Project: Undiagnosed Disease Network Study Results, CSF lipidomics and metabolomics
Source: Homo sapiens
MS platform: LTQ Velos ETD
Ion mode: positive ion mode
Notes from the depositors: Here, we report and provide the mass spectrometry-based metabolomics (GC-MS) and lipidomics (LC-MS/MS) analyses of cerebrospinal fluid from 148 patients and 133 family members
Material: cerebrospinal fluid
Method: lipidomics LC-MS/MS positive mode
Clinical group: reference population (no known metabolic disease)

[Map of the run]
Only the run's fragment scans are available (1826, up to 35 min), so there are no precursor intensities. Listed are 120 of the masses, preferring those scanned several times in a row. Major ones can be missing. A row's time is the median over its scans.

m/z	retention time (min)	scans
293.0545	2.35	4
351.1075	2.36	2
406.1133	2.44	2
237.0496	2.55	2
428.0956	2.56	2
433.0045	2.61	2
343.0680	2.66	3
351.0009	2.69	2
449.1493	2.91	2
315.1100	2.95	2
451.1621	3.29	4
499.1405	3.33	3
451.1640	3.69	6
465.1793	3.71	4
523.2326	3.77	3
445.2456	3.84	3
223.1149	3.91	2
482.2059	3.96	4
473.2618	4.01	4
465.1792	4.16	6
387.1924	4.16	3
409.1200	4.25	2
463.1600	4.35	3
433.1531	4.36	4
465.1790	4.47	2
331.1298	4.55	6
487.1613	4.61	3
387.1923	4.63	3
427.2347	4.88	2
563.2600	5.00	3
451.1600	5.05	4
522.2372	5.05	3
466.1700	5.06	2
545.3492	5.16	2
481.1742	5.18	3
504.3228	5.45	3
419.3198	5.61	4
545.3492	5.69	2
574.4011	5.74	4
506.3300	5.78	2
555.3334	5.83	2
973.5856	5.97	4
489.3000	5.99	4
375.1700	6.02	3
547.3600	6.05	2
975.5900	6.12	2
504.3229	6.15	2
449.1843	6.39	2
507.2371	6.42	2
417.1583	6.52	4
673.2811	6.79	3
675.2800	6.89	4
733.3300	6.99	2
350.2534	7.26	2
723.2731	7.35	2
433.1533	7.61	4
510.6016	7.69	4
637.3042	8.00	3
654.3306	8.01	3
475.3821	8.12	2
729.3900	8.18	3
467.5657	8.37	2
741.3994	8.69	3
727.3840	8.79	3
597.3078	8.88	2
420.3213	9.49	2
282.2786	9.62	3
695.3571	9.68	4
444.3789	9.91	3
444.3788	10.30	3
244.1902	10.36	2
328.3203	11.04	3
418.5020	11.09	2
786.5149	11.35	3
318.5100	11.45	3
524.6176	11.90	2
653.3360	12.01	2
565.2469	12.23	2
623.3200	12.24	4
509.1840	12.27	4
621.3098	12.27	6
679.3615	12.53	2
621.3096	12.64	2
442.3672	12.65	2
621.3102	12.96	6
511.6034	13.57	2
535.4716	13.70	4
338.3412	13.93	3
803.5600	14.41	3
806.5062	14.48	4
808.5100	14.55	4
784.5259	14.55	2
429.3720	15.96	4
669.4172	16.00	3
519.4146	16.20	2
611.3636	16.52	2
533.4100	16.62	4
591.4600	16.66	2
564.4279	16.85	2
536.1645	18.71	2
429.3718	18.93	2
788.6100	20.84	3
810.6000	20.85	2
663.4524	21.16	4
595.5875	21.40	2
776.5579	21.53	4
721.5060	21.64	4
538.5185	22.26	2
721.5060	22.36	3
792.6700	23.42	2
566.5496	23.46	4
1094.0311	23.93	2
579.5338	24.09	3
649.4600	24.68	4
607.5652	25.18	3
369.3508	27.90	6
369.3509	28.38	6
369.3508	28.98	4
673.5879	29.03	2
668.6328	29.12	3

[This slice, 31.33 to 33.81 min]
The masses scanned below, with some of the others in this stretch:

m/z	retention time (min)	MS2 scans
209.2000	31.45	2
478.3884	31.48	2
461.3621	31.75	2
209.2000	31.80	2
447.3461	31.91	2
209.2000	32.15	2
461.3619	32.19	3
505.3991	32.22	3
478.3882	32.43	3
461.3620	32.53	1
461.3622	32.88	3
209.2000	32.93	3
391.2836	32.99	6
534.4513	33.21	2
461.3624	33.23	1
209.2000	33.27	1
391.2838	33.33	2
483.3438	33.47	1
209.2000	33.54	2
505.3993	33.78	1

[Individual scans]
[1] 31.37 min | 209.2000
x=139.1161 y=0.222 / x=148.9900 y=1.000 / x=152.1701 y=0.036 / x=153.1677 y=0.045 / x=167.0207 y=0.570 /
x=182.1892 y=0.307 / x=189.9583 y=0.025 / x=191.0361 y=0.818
Tentative composition C13H25N2+. This scan alone may not settle the call. Much of the strong signal is not assigned to this ion.

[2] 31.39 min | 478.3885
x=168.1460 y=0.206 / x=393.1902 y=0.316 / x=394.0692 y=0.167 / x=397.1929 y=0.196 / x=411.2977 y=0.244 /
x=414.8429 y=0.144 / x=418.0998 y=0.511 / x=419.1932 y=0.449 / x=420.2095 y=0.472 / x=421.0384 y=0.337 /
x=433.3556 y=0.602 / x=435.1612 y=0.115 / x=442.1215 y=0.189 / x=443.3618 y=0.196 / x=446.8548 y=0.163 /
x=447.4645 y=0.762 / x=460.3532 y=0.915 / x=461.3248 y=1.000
Tentative composition C29H52NO4+. Much of the strong signal is not assigned to this ion.

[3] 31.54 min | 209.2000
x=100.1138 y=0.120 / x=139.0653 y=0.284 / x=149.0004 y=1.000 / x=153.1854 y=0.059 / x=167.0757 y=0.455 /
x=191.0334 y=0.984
Tentative composition C13H25N2+. This scan alone may not settle the call. Much of the strong signal is not assigned to this ion.

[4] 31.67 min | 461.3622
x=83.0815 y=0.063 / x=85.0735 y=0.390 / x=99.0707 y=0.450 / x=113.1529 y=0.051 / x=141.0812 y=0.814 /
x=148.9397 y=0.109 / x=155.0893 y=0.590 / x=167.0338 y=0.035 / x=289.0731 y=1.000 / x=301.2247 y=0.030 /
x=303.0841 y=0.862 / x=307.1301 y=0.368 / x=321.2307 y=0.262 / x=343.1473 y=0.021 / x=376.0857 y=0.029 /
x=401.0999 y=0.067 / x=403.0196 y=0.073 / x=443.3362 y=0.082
Tentative composition C29H49O4+. This ion alone may not settle the call. Much of the strong signal is not assigned to this ion.

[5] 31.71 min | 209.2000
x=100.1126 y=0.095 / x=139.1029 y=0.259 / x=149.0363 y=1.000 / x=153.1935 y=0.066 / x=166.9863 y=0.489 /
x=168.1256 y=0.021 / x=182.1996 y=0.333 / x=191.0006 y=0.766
Tentative composition C13H25N2+. This scan alone may not settle the call. Much of the strong signal is not assigned to this ion.

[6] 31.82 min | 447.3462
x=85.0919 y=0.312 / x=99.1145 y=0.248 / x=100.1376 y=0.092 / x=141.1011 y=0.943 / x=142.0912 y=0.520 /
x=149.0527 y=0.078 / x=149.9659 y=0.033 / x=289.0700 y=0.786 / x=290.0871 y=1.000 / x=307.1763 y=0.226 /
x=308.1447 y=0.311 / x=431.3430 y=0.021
Tentative composition C28H47O4+. This scan alone may not settle the call. Much of the strong signal is not assigned to this ion.

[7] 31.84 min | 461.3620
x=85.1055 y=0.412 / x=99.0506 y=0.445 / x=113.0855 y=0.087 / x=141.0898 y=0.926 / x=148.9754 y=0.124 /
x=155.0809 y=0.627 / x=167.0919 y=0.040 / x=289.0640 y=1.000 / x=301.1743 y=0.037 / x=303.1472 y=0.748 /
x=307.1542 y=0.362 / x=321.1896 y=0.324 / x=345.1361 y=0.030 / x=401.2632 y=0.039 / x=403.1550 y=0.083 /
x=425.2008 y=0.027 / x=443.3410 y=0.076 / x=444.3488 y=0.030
Tentative composition C29H49O4+. This ion alone may not settle the call. Much of the strong signal is not assigned to this ion.

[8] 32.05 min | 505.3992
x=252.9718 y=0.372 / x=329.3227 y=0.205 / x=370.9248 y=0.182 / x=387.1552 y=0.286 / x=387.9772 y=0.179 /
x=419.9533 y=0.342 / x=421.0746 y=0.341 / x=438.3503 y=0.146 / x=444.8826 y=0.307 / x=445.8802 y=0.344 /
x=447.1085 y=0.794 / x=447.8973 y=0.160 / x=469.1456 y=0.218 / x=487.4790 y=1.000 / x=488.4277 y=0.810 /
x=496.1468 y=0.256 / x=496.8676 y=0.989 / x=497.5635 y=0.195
Tentative composition C30H53N2O4+. This scan alone may not settle the call. Much of the strong signal is not assigned to this ion.

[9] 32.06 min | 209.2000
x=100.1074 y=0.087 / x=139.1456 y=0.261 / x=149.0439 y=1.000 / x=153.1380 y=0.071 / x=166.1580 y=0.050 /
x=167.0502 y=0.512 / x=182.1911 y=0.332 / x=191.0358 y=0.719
Tentative composition C13H25N2+. The call may need more than this one scan. Much of the strong signal is not assigned to this ion.

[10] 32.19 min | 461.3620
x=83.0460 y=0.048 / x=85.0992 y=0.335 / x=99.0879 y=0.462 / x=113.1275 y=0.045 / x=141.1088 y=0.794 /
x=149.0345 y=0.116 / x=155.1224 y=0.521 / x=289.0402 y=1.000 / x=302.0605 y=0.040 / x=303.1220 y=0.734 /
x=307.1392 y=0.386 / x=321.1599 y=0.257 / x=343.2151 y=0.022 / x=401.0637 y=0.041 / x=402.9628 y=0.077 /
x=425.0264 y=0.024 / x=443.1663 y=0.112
Tentative composition C29H49O4+. This ion alone may not settle the call. Much of the strong signal is not assigned to this ion.

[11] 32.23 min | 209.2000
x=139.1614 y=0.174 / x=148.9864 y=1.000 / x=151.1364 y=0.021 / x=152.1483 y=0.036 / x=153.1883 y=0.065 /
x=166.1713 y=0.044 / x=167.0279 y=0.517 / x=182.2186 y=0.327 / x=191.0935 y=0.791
Tentative composition C13H25N2+. This scan alone may not settle the call. Much of the strong signal is not assigned to this ion.

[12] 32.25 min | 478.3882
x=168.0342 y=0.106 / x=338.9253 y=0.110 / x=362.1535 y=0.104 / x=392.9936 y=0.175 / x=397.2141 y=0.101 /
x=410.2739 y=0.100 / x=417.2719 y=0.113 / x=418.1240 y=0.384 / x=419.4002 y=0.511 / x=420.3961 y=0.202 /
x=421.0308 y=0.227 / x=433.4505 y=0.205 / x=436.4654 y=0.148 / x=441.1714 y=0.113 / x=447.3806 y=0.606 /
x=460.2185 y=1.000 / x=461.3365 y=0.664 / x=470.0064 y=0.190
Tentative composition C29H52NO4+. This scan alone may not settle the call. Much of the strong signal is not assigned to this ion.

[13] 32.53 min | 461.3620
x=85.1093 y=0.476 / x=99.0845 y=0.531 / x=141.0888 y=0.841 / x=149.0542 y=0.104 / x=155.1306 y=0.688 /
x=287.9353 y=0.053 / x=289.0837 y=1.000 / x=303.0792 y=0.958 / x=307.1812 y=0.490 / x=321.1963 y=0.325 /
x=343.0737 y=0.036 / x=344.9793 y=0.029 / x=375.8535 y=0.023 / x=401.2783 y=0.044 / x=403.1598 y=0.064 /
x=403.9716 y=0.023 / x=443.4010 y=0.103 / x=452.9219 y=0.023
Tentative composition C29H49O4+. This ion alone may not settle the call. Much of the strong signal is not assigned to this ion.

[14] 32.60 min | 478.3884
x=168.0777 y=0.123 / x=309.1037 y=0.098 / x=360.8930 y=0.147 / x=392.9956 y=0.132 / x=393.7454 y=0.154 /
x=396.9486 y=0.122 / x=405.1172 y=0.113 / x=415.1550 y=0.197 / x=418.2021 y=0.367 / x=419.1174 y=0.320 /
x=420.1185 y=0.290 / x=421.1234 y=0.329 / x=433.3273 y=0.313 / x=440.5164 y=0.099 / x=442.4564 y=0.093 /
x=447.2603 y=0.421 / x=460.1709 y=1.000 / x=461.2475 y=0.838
Tentative composition C29H52NO4+. Much of the strong signal is not assigned to this ion.

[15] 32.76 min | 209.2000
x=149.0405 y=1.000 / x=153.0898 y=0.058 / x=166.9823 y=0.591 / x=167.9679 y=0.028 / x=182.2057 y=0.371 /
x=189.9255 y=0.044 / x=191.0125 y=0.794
Reads as siloxane background ion. This scan alone may not settle the call.

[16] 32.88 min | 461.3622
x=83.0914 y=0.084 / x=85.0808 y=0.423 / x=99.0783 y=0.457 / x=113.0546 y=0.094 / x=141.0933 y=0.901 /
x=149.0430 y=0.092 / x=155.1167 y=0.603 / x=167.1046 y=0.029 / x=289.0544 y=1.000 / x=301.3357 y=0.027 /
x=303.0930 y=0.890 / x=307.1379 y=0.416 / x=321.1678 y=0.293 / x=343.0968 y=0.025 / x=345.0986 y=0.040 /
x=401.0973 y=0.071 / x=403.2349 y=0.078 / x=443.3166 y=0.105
Tentative composition C29H49O4+. This ion alone may not settle the call. Much of the strong signal is not assigned to this ion.

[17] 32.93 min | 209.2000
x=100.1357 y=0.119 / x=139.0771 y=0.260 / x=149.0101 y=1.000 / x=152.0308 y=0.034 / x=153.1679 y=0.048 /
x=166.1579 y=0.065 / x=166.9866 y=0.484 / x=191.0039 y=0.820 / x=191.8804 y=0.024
Tentative composition C13H25N2+. This scan alone may not settle the call. Much of the strong signal is not assigned to this ion.

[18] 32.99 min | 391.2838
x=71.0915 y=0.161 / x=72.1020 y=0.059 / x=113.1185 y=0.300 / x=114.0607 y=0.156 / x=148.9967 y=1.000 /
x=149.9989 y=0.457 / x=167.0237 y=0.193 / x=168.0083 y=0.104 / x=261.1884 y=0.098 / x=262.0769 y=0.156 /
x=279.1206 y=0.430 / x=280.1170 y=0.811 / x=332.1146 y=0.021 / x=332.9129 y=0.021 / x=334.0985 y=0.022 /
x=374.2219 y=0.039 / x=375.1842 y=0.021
Tentative composition C24H39O4+. This scan alone may not settle the call. Much of the strong signal is not assigned to this ion.

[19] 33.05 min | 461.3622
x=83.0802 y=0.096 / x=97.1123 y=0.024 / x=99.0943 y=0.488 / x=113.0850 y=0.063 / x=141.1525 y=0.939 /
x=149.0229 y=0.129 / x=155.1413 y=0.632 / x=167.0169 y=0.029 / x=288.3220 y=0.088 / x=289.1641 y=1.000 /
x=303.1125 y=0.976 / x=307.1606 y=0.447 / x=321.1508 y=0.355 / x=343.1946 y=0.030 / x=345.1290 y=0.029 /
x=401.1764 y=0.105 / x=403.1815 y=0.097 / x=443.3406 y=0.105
Tentative composition C29H49O4+. This ion alone may not settle the call. Much of the strong signal is not assigned to this ion.

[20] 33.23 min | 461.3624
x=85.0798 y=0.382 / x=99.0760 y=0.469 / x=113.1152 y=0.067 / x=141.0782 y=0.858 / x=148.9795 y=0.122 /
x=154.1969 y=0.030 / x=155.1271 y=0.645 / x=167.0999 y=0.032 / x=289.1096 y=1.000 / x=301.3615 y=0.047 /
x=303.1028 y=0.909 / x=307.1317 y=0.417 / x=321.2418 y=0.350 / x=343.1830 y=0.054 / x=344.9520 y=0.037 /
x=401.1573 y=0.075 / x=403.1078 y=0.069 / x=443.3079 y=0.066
Tentative composition C29H49O4+. This ion alone may not settle the call. Much of the strong signal is not assigned to this ion.

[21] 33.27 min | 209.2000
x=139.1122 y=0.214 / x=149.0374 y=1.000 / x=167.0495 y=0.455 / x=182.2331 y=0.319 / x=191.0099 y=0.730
Reads as siloxane background ion. This scan alone may not settle the call.

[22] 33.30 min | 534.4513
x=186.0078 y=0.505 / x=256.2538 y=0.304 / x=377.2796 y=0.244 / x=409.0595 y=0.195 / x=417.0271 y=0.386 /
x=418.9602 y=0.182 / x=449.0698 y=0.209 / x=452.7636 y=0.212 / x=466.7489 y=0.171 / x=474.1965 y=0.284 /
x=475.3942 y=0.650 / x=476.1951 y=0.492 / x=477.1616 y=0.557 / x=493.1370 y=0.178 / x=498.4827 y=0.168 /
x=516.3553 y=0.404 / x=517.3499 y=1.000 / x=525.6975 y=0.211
Tentative composition C33H60NO4+. This scan alone may not settle the call. Much of the strong signal is not assigned to this ion.

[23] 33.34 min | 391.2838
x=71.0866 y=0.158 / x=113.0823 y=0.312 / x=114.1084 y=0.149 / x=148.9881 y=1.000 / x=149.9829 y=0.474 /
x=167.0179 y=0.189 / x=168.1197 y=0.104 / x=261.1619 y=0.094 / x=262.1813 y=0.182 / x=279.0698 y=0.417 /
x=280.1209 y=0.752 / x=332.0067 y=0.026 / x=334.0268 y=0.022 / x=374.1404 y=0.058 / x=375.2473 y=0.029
Tentative composition C24H39O4+. This scan alone may not settle the call. Much of the strong signal is not assigned to this ion.

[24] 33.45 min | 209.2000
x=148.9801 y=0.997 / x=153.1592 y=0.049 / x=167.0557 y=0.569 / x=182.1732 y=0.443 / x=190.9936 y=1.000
Reads as siloxane background ion. This scan alone may not settle the call.

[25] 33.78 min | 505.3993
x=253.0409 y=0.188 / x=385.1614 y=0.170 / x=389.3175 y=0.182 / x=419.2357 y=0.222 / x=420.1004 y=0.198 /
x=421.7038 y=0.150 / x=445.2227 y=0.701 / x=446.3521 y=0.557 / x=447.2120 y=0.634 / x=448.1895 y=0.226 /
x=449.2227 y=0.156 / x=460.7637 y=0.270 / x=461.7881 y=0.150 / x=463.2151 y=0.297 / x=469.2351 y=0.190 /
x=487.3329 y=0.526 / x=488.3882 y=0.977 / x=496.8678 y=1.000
Tentative composition C30H53N2O4+. This scan alone may not settle the call. Much of the strong signal is not assigned to this ion.

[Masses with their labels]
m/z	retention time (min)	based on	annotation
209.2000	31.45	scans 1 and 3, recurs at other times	tentatively C13H25N2+ (the spectrum may be mixed) (perhaps background, or a peak's tail)
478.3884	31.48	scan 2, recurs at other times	tentatively C29H52NO4+ (the spectrum may be mixed) (perhaps background, or a peak's tail)
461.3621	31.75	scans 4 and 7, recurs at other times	tentatively C29H49O4+ (the spectrum may be mixed) (perhaps background, or a peak's tail)
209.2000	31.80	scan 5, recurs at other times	tentatively C13H25N2+ (the spectrum may be mixed) (perhaps background, or a peak's tail)
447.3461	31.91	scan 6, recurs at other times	tentatively C28H47O4+ (the spectrum may be mixed) (perhaps background, or a peak's tail)
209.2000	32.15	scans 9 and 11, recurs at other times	tentatively C13H25N2+ (the spectrum may be mixed) (perhaps background, or a peak's tail)
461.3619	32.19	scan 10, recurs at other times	tentatively C29H49O4+ (the spectrum may be mixed) (perhaps background, or a peak's tail)
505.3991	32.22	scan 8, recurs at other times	tentatively C30H53N2O4+ (the spectrum may be mixed) (perhaps background, or a peak's tail)
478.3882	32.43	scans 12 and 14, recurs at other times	tentatively C29H52NO4+ (the spectrum may be mixed) (perhaps background, or a peak's tail)
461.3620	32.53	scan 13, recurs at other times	tentatively C29H49O4+ (the spectrum may be mixed) (perhaps background, or a peak's tail)
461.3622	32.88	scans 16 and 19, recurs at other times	tentatively C29H49O4+ (the spectrum may be mixed) (perhaps background, or a peak's tail)
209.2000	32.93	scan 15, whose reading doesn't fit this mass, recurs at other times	unknown (perhaps background, or a peak's tail)
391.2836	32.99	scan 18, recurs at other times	tentatively C24H39O4+ (the spectrum may be mixed) (perhaps background, or a peak's tail)
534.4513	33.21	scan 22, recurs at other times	tentatively C33H60NO4+ (the spectrum may be mixed) (perhaps background, or a peak's tail)
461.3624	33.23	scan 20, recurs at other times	tentatively C29H49O4+ (the spectrum may be mixed) (perhaps background, or a peak's tail)
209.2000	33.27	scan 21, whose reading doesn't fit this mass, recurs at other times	unknown (perhaps background, or a peak's tail)
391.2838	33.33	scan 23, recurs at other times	tentatively C24H39O4+ (the spectrum may be mixed) (perhaps background, or a peak's tail)
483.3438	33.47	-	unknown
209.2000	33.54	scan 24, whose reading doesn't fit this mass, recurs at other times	unknown (perhaps background, or a peak's tail)
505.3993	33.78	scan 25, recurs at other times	tentatively C30H53N2O4+ (the spectrum may be mixed) (perhaps background, or a peak's tail)